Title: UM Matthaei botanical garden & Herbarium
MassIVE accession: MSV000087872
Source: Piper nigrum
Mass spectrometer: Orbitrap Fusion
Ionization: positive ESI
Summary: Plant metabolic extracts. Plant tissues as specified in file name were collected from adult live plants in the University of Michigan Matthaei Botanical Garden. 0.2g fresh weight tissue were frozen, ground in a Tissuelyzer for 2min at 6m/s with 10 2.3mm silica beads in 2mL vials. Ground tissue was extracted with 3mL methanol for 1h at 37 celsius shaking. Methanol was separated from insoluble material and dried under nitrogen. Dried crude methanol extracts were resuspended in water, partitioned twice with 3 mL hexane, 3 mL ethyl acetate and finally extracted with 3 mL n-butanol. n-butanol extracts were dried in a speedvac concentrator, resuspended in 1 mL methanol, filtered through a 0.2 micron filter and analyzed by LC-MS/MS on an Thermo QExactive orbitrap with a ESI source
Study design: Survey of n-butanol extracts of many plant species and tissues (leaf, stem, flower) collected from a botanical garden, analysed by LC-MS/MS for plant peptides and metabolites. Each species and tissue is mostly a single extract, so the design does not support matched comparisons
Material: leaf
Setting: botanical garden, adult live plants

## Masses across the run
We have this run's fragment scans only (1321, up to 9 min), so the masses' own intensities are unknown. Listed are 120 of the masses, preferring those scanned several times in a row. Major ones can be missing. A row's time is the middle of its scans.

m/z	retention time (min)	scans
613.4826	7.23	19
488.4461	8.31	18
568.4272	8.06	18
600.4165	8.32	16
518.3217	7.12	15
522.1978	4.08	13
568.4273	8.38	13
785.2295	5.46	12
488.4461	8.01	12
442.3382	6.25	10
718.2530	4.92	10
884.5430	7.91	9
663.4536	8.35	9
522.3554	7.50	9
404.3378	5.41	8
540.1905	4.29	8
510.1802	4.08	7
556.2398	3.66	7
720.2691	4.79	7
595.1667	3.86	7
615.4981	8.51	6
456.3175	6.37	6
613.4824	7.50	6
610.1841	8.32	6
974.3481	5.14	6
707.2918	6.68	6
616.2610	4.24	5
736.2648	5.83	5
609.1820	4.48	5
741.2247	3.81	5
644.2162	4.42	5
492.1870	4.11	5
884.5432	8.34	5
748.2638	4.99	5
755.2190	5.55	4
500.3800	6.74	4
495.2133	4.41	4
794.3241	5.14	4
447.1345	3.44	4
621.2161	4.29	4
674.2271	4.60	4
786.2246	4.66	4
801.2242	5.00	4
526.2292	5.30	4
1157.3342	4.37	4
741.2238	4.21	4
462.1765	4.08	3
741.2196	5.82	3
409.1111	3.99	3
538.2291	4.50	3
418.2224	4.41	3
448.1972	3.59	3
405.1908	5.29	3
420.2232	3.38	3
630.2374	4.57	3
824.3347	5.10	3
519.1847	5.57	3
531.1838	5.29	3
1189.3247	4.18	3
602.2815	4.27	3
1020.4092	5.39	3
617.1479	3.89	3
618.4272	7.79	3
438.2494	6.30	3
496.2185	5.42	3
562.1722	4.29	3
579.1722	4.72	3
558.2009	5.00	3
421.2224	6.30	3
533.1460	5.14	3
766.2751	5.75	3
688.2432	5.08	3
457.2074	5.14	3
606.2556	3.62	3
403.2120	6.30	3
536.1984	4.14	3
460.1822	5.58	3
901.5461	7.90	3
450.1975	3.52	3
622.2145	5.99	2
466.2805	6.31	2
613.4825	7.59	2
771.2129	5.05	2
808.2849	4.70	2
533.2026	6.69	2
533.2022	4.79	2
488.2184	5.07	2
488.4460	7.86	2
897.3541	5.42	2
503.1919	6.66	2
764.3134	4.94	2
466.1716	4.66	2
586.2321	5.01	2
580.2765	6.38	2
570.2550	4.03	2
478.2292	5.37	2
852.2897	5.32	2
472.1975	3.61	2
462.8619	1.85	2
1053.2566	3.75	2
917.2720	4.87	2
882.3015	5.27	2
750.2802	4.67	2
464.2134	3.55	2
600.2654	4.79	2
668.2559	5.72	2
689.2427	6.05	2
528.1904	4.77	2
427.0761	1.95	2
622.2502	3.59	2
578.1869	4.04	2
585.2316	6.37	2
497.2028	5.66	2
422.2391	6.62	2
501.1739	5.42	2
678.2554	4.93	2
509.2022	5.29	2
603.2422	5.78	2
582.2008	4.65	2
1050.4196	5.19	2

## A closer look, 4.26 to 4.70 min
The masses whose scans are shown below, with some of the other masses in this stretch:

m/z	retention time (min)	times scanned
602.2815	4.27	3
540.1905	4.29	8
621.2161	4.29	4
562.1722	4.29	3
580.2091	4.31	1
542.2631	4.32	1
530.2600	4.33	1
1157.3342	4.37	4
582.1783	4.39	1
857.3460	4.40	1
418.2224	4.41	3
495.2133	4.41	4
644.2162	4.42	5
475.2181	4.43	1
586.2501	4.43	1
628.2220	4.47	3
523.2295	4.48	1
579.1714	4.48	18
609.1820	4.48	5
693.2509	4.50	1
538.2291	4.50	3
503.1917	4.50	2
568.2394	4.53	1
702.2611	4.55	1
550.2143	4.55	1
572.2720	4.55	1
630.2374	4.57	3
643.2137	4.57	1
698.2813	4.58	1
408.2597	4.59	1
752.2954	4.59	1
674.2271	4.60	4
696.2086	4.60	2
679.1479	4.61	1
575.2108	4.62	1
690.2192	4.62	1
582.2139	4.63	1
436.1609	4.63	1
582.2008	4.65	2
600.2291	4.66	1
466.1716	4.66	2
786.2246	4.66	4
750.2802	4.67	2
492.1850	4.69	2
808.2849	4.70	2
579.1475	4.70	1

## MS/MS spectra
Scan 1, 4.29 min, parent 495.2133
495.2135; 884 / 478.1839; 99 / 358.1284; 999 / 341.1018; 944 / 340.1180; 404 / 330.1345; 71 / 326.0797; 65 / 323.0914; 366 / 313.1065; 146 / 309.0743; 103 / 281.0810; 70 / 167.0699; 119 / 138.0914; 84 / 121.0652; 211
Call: Likely formula C27H30N2O7 ([M+H]+, ion C27H31N2O7+).
Annotated peaks:
  121.0652 C8H9O+
  138.0914 C8H12NO+
  167.0699 C9H11O3+
  281.0810 C17H13O4+
  313.1065 C18H17O5+ (C9H14N2O2 lost)
  323.0914 C19H15O5+ (C8H16N2O2 lost)
  330.1345 C18H20NO5+ (C9H11NO2 lost)
  340.1180 C19H18NO5+ (C8H13NO2 lost)
  341.1018 C19H17O6+ (C8H14N2O lost)
  358.1284 C19H20NO6+ (C8H11NO lost)
  495.2135 precursor

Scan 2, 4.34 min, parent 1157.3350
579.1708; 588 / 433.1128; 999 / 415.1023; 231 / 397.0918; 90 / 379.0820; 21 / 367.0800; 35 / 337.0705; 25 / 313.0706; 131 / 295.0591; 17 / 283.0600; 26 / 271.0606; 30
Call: The ion is C54H61O28+. Class: Flavonoids.
Annotated peaks:
  313.0706 C17H13O6+
  397.0918 C21H17O8+
  415.1023 C21H19O9+
  433.1128 C21H21O10+

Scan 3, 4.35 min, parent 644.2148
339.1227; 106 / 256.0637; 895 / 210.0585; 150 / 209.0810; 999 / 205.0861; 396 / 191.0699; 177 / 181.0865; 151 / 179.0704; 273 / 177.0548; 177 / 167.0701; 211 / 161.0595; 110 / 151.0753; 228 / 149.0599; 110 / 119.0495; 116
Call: Tentative composition C32H38NO11S+.
Annotated peaks:
  119.0495 C8H7O+
  149.0599 C9H9O2+
  151.0753 C9H11O2+
  161.0595 C10H9O2+
  167.0701 C9H11O3+
  177.0548 C10H9O3+
  179.0704 C10H11O3+
  181.0865 C10H13O3+
  191.0699 C11H11O3+
  205.0861 C12H13O3+
  209.0810 C11H13O4+
  210.0585 C10H12NO2S+
  256.0637 C11H14NO4S+
  339.1227 C20H19O5+

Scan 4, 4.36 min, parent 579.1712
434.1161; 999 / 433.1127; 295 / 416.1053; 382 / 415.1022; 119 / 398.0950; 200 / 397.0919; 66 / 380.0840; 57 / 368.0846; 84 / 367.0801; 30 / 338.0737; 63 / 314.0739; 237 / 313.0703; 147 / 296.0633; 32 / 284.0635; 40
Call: The ion is C27H31O14+. Some main peaks are unassigned, so the spectrum may be mixed.

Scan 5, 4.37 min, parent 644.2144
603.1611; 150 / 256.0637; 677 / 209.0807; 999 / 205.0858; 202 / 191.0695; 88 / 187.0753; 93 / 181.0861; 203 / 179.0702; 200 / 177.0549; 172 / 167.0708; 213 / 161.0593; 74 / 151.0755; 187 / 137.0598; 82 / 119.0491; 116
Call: Ranked ion formulas (unconfirmed): C23H38N3O18+, score 0.18.

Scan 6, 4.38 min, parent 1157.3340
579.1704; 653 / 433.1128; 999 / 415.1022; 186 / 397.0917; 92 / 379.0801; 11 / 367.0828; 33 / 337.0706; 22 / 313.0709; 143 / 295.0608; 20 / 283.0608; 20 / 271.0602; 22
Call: The ion is C54H61O28+. Class: Flavonoids.
Annotated peaks:
  313.0709 C17H13O6+
  397.0917 C21H17O8+
  415.1022 C21H19O9+
  433.1128 C21H21O10+

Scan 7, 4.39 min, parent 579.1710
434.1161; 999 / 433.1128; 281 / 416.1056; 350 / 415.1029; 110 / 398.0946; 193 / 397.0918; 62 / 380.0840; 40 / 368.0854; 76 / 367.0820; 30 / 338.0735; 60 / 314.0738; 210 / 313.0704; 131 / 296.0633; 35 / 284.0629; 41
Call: The ion is C27H31O14+. Some main peaks are unassigned, so the spectrum may be mixed.

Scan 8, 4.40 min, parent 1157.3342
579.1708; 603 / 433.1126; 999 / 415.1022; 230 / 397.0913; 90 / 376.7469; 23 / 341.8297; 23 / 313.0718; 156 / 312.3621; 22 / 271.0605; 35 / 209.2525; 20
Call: The ion is C54H61O28+. Class: Flavonoids.
Annotated peaks:
  313.0718 C17H13O6+
  397.0913 C21H17O8+
  415.1022 C21H19O9+
  433.1126 C21H21O10+

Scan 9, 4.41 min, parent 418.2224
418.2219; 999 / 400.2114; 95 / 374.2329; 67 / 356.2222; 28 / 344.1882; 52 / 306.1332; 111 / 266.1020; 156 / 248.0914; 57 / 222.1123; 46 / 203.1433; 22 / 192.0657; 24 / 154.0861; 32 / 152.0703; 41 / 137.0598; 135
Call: The ion is C23H32NO6+.
Annotated peaks:
  137.0598 C8H9O2+
  152.0703 C8H10NO2+
  154.0861 C8H12NO2+
  192.0657 C10H10NO3+
  203.1433 C14H19O+
  222.1123 C12H16NO3+ (C11H16O3 lost)
  248.0914 C13H14NO4+ (C10H18O2 lost)
  266.1020 C13H16NO5+ (C10H16O lost)
  306.1332 C16H20NO5+ (C7H12O lost)
  356.2222 C22H30NO3+ (CH2O3 lost)
  374.2329 C22H32NO4+ (CO2 lost)
  400.2114 C23H30NO5+ (H2O lost)
  418.2219 precursor

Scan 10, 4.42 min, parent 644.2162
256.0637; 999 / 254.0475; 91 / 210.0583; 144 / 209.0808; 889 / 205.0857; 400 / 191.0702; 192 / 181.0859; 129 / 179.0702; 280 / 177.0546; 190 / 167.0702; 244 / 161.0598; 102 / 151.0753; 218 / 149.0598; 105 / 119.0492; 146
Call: Tentative composition C32H38NO11S+.
Annotated peaks:
  119.0492 C8H7O+
  149.0598 C9H9O2+
  151.0753 C9H11O2+
  161.0598 C10H9O2+
  167.0702 C9H11O3+
  177.0546 C10H9O3+
  179.0702 C10H11O3+
  181.0859 C10H13O3+
  191.0702 C11H11O3+
  205.0857 C12H13O3+
  209.0808 C11H13O4+
  210.0583 C10H12NO2S+
  254.0475 C11H12NO4S+
  256.0637 C11H14NO4S+

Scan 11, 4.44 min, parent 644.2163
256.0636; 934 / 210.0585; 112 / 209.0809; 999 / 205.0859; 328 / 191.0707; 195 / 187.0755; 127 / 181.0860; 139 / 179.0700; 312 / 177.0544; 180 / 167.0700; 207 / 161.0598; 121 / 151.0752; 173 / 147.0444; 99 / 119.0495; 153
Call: Tentative composition C32H38NO11S+.
Annotated peaks:
  119.0495 C8H7O+
  147.0444 C9H7O2+
  151.0752 C9H11O2+
  161.0598 C10H9O2+
  167.0700 C9H11O3+
  177.0544 C10H9O3+
  179.0700 C10H11O3+
  181.0860 C10H13O3+
  187.0755 C12H11O2+
  191.0707 C11H11O3+
  205.0859 C12H13O3+
  209.0809 C11H13O4+
  210.0585 C10H12NO2S+
  256.0636 C11H14NO4S+

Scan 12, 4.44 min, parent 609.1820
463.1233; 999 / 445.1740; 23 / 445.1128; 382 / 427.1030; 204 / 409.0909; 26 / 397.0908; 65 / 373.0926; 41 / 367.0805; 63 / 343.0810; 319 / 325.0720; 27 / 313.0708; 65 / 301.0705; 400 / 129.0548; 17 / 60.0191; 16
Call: Tentatively COc1cc(-c2cc(=O)c3c(O)c(C4OC(CO)C(O)C(O)C4OC4OC(C)C(O)C(O)C4O)c(O)cc3o2)ccc1O or a related isomer (C28H32O15, [M+H]+).
Annotated peaks:
  301.0705 C16H13O6+
  313.0708 C17H13O6+
  343.0810 C18H15O7+
  367.0805 C20H15O7+
  373.0926 C19H17O8+
  397.0908 C21H17O8+
  427.1030 C22H19O9+ (C6H14O6 lost)
  445.1128 C22H21O10+ (C6H12O5 lost)
  463.1233 C22H23O11+ (C6H10O4 lost)

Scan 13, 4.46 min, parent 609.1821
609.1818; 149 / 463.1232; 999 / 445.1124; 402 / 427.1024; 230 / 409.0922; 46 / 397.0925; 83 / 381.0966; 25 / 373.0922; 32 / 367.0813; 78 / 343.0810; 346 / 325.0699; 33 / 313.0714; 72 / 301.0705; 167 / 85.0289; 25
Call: Tentatively COc1cc(-c2cc(=O)c3c(O)c(C4OC(CO)C(O)C(O)C4OC4OC(C)C(O)C(O)C4O)c(O)cc3o2)ccc1O or a related isomer (C28H32O15, [M+H]+).
Annotated peaks:
  301.0705 C16H13O6+
  313.0714 C17H13O6+
  343.0810 C18H15O7+
  367.0813 C20H15O7+
  397.0925 C21H17O8+
  427.1024 C22H19O9+ (C6H14O6 lost)
  445.1124 C22H21O10+ (C6H12O5 lost)
  463.1232 C22H23O11+ (C6H10O4 lost)
  609.1818 precursor

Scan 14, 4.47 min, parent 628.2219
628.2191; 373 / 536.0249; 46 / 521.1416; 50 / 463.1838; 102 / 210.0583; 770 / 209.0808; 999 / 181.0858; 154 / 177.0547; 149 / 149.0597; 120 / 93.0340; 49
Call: Likely formula C28H34O15 ([M+NH4]+, ion C28H38NO15+). A better scan would help confirm this.
Annotated peaks:
  93.0340 C6H5O+
  149.0597 C9H9O2+
  177.0547 C10H9O3+
  181.0858 C10H13O3+
  209.0808 C11H13O4+
  628.2191 precursor

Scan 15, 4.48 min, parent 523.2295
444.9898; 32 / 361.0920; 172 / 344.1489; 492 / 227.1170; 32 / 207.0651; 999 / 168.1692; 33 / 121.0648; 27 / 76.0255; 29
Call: Tentatively Alangiside, C=CC1C(OC2OC(CO)C(O)C(O)C2O)OC=C2C(=O)N3CCc4cc(OC)c(O)cc4C3CC21 or a related isomer (C25H31NO10, [M+NH4]+).
Annotated peaks:
  207.0651 C11H11O4+
  344.1489 C19H22NO5+ (C6H13NO5 lost)
  361.0920 C18H17O8+ (C7H18N2O2 lost)

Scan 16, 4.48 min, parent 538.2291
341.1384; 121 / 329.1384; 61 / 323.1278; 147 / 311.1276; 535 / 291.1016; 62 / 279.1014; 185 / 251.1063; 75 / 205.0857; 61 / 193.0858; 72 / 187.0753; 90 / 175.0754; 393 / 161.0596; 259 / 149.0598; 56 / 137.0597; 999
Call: Tentatively COc1cc(C2Oc3c(OC)cc(C=CCO)cc3C2COC2OC(CO)C(O)C(O)C2O)ccc1O or a related isomer (C26H32O11, [M+NH4]+). Class: 2-arylbenzofuran flavonoids.
Annotated peaks:
  137.0597 C8H9O2+
  149.0598 C9H9O2+
  161.0596 C10H9O2+
  175.0754 C11H11O2+
  187.0753 C12H11O2+
  193.0858 C11H13O3+
  205.0857 C12H13O3+
  251.1063 C17H15O2+
  279.1014 C18H15O3+
  291.1016 C19H15O3+
  311.1276 C19H19O4+
  329.1384 C19H21O5+
  341.1384 C20H21O5+ (C6H15NO6 lost)

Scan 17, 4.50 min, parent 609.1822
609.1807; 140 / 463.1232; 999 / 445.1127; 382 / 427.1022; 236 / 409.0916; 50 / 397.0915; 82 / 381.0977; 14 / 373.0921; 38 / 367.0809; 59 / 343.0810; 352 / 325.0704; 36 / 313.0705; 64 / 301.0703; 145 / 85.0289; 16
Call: Tentatively COc1cc(-c2cc(=O)c3c(O)c(C4OC(CO)C(O)C(O)C4OC4OC(C)C(O)C(O)C4O)c(O)cc3o2)ccc1O or a related isomer (C28H32O15, [M+H]+).
Annotated peaks:
  301.0703 C16H13O6+
  313.0705 C17H13O6+
  343.0810 C18H15O7+
  367.0809 C20H15O7+
  397.0915 C21H17O8+
  427.1022 C22H19O9+ (C6H14O6 lost)
  445.1127 C22H21O10+ (C6H12O5 lost)
  463.1232 C22H23O11+ (C6H10O4 lost)
  609.1807 precursor

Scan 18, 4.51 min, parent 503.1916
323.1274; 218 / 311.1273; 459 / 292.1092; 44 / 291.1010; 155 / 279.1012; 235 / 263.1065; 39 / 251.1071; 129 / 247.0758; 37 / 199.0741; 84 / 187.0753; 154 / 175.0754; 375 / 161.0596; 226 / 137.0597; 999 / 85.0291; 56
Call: Comes out with scan 16, and together they fit one molecule, C26H32O11, as [M+NH4]+ there and [M+H-H2O]+ here. That would make the ion C26H31O10+.
Annotated peaks:
  85.0291 C4H5O2+
  137.0597 C8H9O2+
  161.0596 C10H9O2+
  175.0754 C11H11O2+
  187.0753 C12H11O2+
  251.1071 C17H15O2+
  279.1012 C18H15O3+
  291.1010 C19H15O3+
  311.1273 C19H19O4+ (C7H12O6 lost)
  323.1274 C20H19O4+ (C6H12O6 lost)

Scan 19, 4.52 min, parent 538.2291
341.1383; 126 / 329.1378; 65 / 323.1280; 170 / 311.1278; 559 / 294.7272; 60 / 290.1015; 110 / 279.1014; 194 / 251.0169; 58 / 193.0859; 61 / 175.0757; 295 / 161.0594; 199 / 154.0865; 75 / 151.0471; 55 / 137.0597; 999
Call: Level 3: C26H32O11 | [M+NH4]+ | Dehydrodiconiferyl alcohol 4-O-beta-D-glucopyranoside or isomer | COc1cc(C2Oc3c(OC)cc(C=CCO)cc3C2CO)ccc1OC1OC(CO)C(O)C(O)C1O. Belongs to 2-arylbenzofuran flavonoids.
Annotated peaks:
  137.0597 C8H9O2+
  161.0594 C10H9O2+
  175.0757 C11H11O2+
  193.0859 C11H13O3+
  279.1014 C18H15O3+
  311.1278 C19H19O4+
  329.1378 C19H21O5+
  341.1383 C20H21O5+ (C6H15NO6 lost)

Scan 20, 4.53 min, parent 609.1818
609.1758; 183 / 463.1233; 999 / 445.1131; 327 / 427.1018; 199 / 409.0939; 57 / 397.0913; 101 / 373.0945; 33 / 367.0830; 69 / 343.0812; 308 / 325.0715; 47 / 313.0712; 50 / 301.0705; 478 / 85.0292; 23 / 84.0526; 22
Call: Tentatively COc1cc(-c2cc(=O)c3c(O)c(C4OC(CO)C(O)C(O)C4OC4OC(C)C(O)C(O)C4O)c(O)cc3o2)ccc1O or a related isomer (C28H32O15, [M+H]+).
Annotated peaks:
  301.0705 C16H13O6+
  313.0712 C17H13O6+
  325.0715 C18H13O6+
  343.0812 C18H15O7+
  367.0830 C20H15O7+
  397.0913 C21H17O8+
  427.1018 C22H19O9+ (C6H14O6 lost)
  445.1131 C22H21O10+ (C6H12O5 lost)
  463.1233 C22H23O11+ (C6H10O4 lost)
  609.1758 precursor

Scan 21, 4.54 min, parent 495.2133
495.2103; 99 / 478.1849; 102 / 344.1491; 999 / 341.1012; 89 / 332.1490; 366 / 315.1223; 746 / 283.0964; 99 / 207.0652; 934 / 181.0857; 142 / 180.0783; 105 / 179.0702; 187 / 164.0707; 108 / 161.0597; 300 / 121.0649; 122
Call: Likely formula C27H30N2O7 ([M+H]+, ion C27H31N2O7+).
Annotated peaks:
  121.0649 C8H9O+
  161.0597 C10H9O2+
  164.0707 C9H10NO2+
  179.0702 C10H11O3+
  180.0783 C10H12O3+•
  181.0857 C10H13O3+
  207.0652 C11H11O4+
  283.0964 C17H15O4+
  315.1223 C18H19O5+ (C9H12N2O2 lost)
  332.1490 C18H22NO5+ (C9H9NO2 lost)
  341.1012 C19H17O6+ (C8H14N2O lost)
  344.1491 C19H22NO5+ (C8H9NO2 lost)
  478.1849 C27H28NO7+ (NH3 lost)
  495.2103 precursor

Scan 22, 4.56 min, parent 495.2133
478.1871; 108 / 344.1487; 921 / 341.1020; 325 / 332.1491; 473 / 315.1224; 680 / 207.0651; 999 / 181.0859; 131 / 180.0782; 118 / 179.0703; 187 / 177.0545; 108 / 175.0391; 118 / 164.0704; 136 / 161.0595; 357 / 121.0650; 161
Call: Likely formula C27H30N2O7 ([M+H]+, ion C27H31N2O7+).
Annotated peaks:
  121.0650 C8H9O+
  161.0595 C10H9O2+
  164.0704 C9H10NO2+
  175.0391 C10H7O3+
  177.0545 C10H9O3+
  179.0703 C10H11O3+
  180.0782 C10H12O3+•
  181.0859 C10H13O3+
  207.0651 C11H11O4+
  315.1224 C18H19O5+ (C9H12N2O2 lost)
  332.1491 C18H22NO5+ (C9H9NO2 lost)
  341.1020 C19H17O6+ (C8H14N2O lost)
  344.1487 C19H22NO5+ (C8H9NO2 lost)
  478.1871 C27H28NO7+ (NH3 lost)

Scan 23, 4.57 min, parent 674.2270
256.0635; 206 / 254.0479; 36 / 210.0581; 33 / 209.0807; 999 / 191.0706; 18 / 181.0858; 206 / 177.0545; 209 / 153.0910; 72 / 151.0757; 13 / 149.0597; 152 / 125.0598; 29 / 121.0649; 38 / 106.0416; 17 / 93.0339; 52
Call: Tentative composition C33H40NO12S+.
Annotated peaks:
  93.0339 C6H5O+
  149.0597 C9H9O2+
  153.0910 C9H13O2+
  177.0545 C10H9O3+
  181.0858 C10H13O3+
  209.0807 C11H13O4+
  256.0635 C11H14NO4S+

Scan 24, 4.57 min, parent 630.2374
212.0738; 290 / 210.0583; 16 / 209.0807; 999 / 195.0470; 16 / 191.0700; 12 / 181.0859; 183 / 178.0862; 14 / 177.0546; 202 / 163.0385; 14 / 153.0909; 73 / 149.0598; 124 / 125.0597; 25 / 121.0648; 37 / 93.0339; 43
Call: Likely formula C28H36O15 ([M+NH4]+, ion C28H40NO15+).
Annotated peaks:
  93.0339 C6H5O+
  149.0598 C9H9O2+
  153.0909 C9H13O2+
  177.0546 C10H9O3+
  181.0859 C10H13O3+
  209.0807 C11H13O4+

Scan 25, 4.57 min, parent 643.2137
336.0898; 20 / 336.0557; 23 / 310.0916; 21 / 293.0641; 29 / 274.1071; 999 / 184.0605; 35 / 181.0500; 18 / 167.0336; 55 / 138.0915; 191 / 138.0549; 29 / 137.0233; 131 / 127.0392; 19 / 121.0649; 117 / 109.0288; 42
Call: Tentative composition C31H35N2O13+. This ion alone may not settle the call.
Annotated peaks:
  109.0288 C6H5O2+
  121.0649 C8H9O+
  137.0233 C7H5O3+
  138.0915 C8H12NO+
  167.0336 C8H7O4+
  274.1071 C15H16NO4+

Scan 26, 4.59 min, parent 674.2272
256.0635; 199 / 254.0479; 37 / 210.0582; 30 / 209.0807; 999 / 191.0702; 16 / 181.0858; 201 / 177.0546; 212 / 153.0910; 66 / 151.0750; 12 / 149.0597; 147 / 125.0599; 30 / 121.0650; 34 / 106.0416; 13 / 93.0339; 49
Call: Tentative composition C33H40NO12S+.
Annotated peaks:
  93.0339 C6H5O+
  149.0597 C9H9O2+
  153.0910 C9H13O2+
  177.0546 C10H9O3+
  181.0858 C10H13O3+
  209.0807 C11H13O4+
  256.0635 C11H14NO4S+

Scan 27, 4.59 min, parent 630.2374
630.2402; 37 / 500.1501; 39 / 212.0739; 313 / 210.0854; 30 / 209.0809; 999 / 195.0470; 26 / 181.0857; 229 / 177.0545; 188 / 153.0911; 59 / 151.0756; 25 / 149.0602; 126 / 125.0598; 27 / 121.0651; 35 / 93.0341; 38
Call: Likely formula C28H36O15 ([M+NH4]+, ion C28H40NO15+).
Annotated peaks:
  149.0602 C9H9O2+
  153.0911 C9H13O2+
  177.0545 C10H9O3+
  181.0857 C10H13O3+
  209.0809 C11H13O4+
  630.2402 precursor

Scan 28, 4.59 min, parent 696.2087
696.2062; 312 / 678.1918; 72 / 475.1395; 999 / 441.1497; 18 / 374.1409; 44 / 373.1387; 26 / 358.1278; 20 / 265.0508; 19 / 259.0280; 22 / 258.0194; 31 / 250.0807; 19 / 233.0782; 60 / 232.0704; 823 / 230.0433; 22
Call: Tentative composition C33H39NNaO12S+. This ion alone may not settle the call.
Annotated peaks:
  232.0704 C11H13NaO4+•
  233.0782 C11H14NaO4+
  696.2062 precursor

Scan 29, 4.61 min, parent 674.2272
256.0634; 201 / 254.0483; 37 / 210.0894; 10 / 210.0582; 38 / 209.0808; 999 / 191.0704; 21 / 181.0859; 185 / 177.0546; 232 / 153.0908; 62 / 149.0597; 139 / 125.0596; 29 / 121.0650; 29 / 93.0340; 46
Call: Tentative composition C33H40NO12S+.
Annotated peaks:
  93.0340 C6H5O+
  149.0597 C9H9O2+
  153.0908 C9H13O2+
  177.0546 C10H9O3+
  181.0859 C10H13O3+
  209.0808 C11H13O4+
  256.0634 C11H14NO4S+

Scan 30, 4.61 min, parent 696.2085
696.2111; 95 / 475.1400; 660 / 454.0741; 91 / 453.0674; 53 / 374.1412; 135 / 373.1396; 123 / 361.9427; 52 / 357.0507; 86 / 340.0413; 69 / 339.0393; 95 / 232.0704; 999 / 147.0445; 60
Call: Tentative composition C33H39NNaO12S+. This ion alone may not settle the call.
Annotated peaks:
  147.0445 C9H7O2+
  232.0704 C11H13NaO4+•
  339.0393 C11H15O10S+
  357.0507 C11H17O11S+
  361.9427 C8H5NNaO12S+
  454.0741 C20H17NNaO10+
  696.2111 precursor

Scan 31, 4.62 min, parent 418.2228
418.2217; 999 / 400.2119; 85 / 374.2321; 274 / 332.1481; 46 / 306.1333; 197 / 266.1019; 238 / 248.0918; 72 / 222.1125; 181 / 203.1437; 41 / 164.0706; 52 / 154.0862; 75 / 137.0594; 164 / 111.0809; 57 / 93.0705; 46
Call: The ion is C23H32NO6+.
Annotated peaks:
  93.0705 C7H9+
  111.0809 C7H11O+
  137.0594 C8H9O2+
  154.0862 C8H12NO2+
  164.0706 C9H10NO2+
  203.1437 C14H19O+
  222.1125 C12H16NO3+ (C11H16O3 lost)
  248.0918 C13H14NO4+ (C10H18O2 lost)
  266.1019 C13H16NO5+ (C10H16O lost)
  306.1333 C16H20NO5+ (C7H12O lost)
  332.1481 C18H22NO5+ (C5H10O lost)
  374.2321 C22H32NO4+ (CO2 lost)
  400.2119 C23H30NO5+ (H2O lost)
  418.2217 precursor

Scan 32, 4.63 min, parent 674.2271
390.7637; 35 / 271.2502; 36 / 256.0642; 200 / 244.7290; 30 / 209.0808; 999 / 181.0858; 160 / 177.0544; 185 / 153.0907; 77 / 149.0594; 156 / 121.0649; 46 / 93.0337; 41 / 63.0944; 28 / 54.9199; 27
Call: Tentative composition C33H40NO12S+.
Annotated peaks:
  93.0337 C6H5O+
  121.0649 C8H9O+
  149.0594 C9H9O2+
  153.0907 C9H13O2+
  177.0544 C10H9O3+
  181.0858 C10H13O3+
  209.0808 C11H13O4+
  256.0642 C11H14NO4S+

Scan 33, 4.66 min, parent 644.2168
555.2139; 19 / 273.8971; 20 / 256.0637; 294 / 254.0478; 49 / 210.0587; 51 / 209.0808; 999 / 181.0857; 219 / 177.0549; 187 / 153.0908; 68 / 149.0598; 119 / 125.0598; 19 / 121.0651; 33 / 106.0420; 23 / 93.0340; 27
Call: Likely formula C28H34O16 ([M+NH4]+, ion C28H38NO16+). A better scan would help confirm this.
Annotated peaks:
  149.0598 C9H9O2+
  153.0908 C9H13O2+
  177.0549 C10H9O3+
  181.0857 C10H13O3+
  209.0808 C11H13O4+

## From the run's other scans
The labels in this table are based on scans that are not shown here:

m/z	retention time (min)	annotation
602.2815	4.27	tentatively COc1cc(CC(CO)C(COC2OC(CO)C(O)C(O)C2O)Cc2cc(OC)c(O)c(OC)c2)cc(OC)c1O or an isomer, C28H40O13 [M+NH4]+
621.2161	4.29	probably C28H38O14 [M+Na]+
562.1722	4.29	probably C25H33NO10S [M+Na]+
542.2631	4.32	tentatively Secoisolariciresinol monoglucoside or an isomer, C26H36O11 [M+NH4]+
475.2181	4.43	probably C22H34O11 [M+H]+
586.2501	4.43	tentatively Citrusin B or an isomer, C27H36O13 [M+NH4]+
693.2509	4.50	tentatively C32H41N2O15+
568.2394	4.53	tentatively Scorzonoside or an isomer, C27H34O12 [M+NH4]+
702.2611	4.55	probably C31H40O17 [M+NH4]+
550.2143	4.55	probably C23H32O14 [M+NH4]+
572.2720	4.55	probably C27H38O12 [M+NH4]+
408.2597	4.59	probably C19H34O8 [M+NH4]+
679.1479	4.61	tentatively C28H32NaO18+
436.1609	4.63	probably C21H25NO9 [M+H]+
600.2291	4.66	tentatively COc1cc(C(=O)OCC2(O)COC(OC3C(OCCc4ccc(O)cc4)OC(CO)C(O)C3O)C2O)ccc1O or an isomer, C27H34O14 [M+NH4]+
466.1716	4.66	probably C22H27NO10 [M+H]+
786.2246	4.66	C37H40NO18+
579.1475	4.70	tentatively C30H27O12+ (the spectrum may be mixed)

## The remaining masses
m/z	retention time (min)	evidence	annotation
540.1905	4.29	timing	probably [M+H]+ of the molecule that gives 562.1722 (C25H33NO10S)
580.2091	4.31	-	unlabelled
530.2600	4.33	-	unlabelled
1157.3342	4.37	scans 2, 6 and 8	C54H61O28+
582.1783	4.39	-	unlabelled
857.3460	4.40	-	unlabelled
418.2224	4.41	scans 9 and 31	C23H32NO6+
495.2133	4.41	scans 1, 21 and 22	probably C27H30N2O7 [M+H]+
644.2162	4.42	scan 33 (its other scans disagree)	probably C28H34O16 [M+NH4]+
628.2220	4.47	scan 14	probably C28H34O15 [M+NH4]+
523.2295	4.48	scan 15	tentatively Alangiside or an isomer, C25H31NO10 [M+NH4]+
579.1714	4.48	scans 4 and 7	probably C27H31O14+ (the spectrum may be mixed)
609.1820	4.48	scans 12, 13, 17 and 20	tentatively COc1cc(-c2cc(=O)c3c(O)c(C4OC(CO)C(O)C(O)C4OC4OC(C)C(O)C(O)C4O)c(O)cc3o2)ccc1O or an isomer, C28H32O15 [M+H]+
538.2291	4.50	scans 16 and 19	tentatively COc1cc(C2Oc3c(OC)cc(C=CCO)cc3C2COC2OC(CO)C(O)C(O)C2O)ccc1O or an isomer, C26H32O11 [M+NH4]+
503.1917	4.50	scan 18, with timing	probably [M+H-H2O]+ of the molecule that gives 538.2291 (C26H32O11)
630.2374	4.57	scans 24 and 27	probably C28H36O15 [M+NH4]+
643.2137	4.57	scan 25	tentatively C31H35N2O13+
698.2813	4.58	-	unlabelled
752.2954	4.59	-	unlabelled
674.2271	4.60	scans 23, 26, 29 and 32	tentatively C33H40NO12S+
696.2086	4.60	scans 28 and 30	tentatively C33H39NNaO12S+
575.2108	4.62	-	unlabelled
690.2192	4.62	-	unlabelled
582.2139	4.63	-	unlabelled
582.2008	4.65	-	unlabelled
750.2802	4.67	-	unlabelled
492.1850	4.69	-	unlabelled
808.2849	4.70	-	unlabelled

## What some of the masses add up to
- At 4.29 min, 2 masses probably come from one molecule, C25H33NO10S: 562.1722 [M+Na]+ and 540.1905 [M+H]+.
- At 4.50 min, 2 masses probably come from one molecule, tentatively COc1cc(C2Oc3c(OC)cc(C=CCO)cc3C2COC2OC(CO)C(O)C(O)C2O)ccc1O or an isomer (C26H32O11): 538.2291 [M+NH4]+ and 503.1917 [M+H-H2O]+.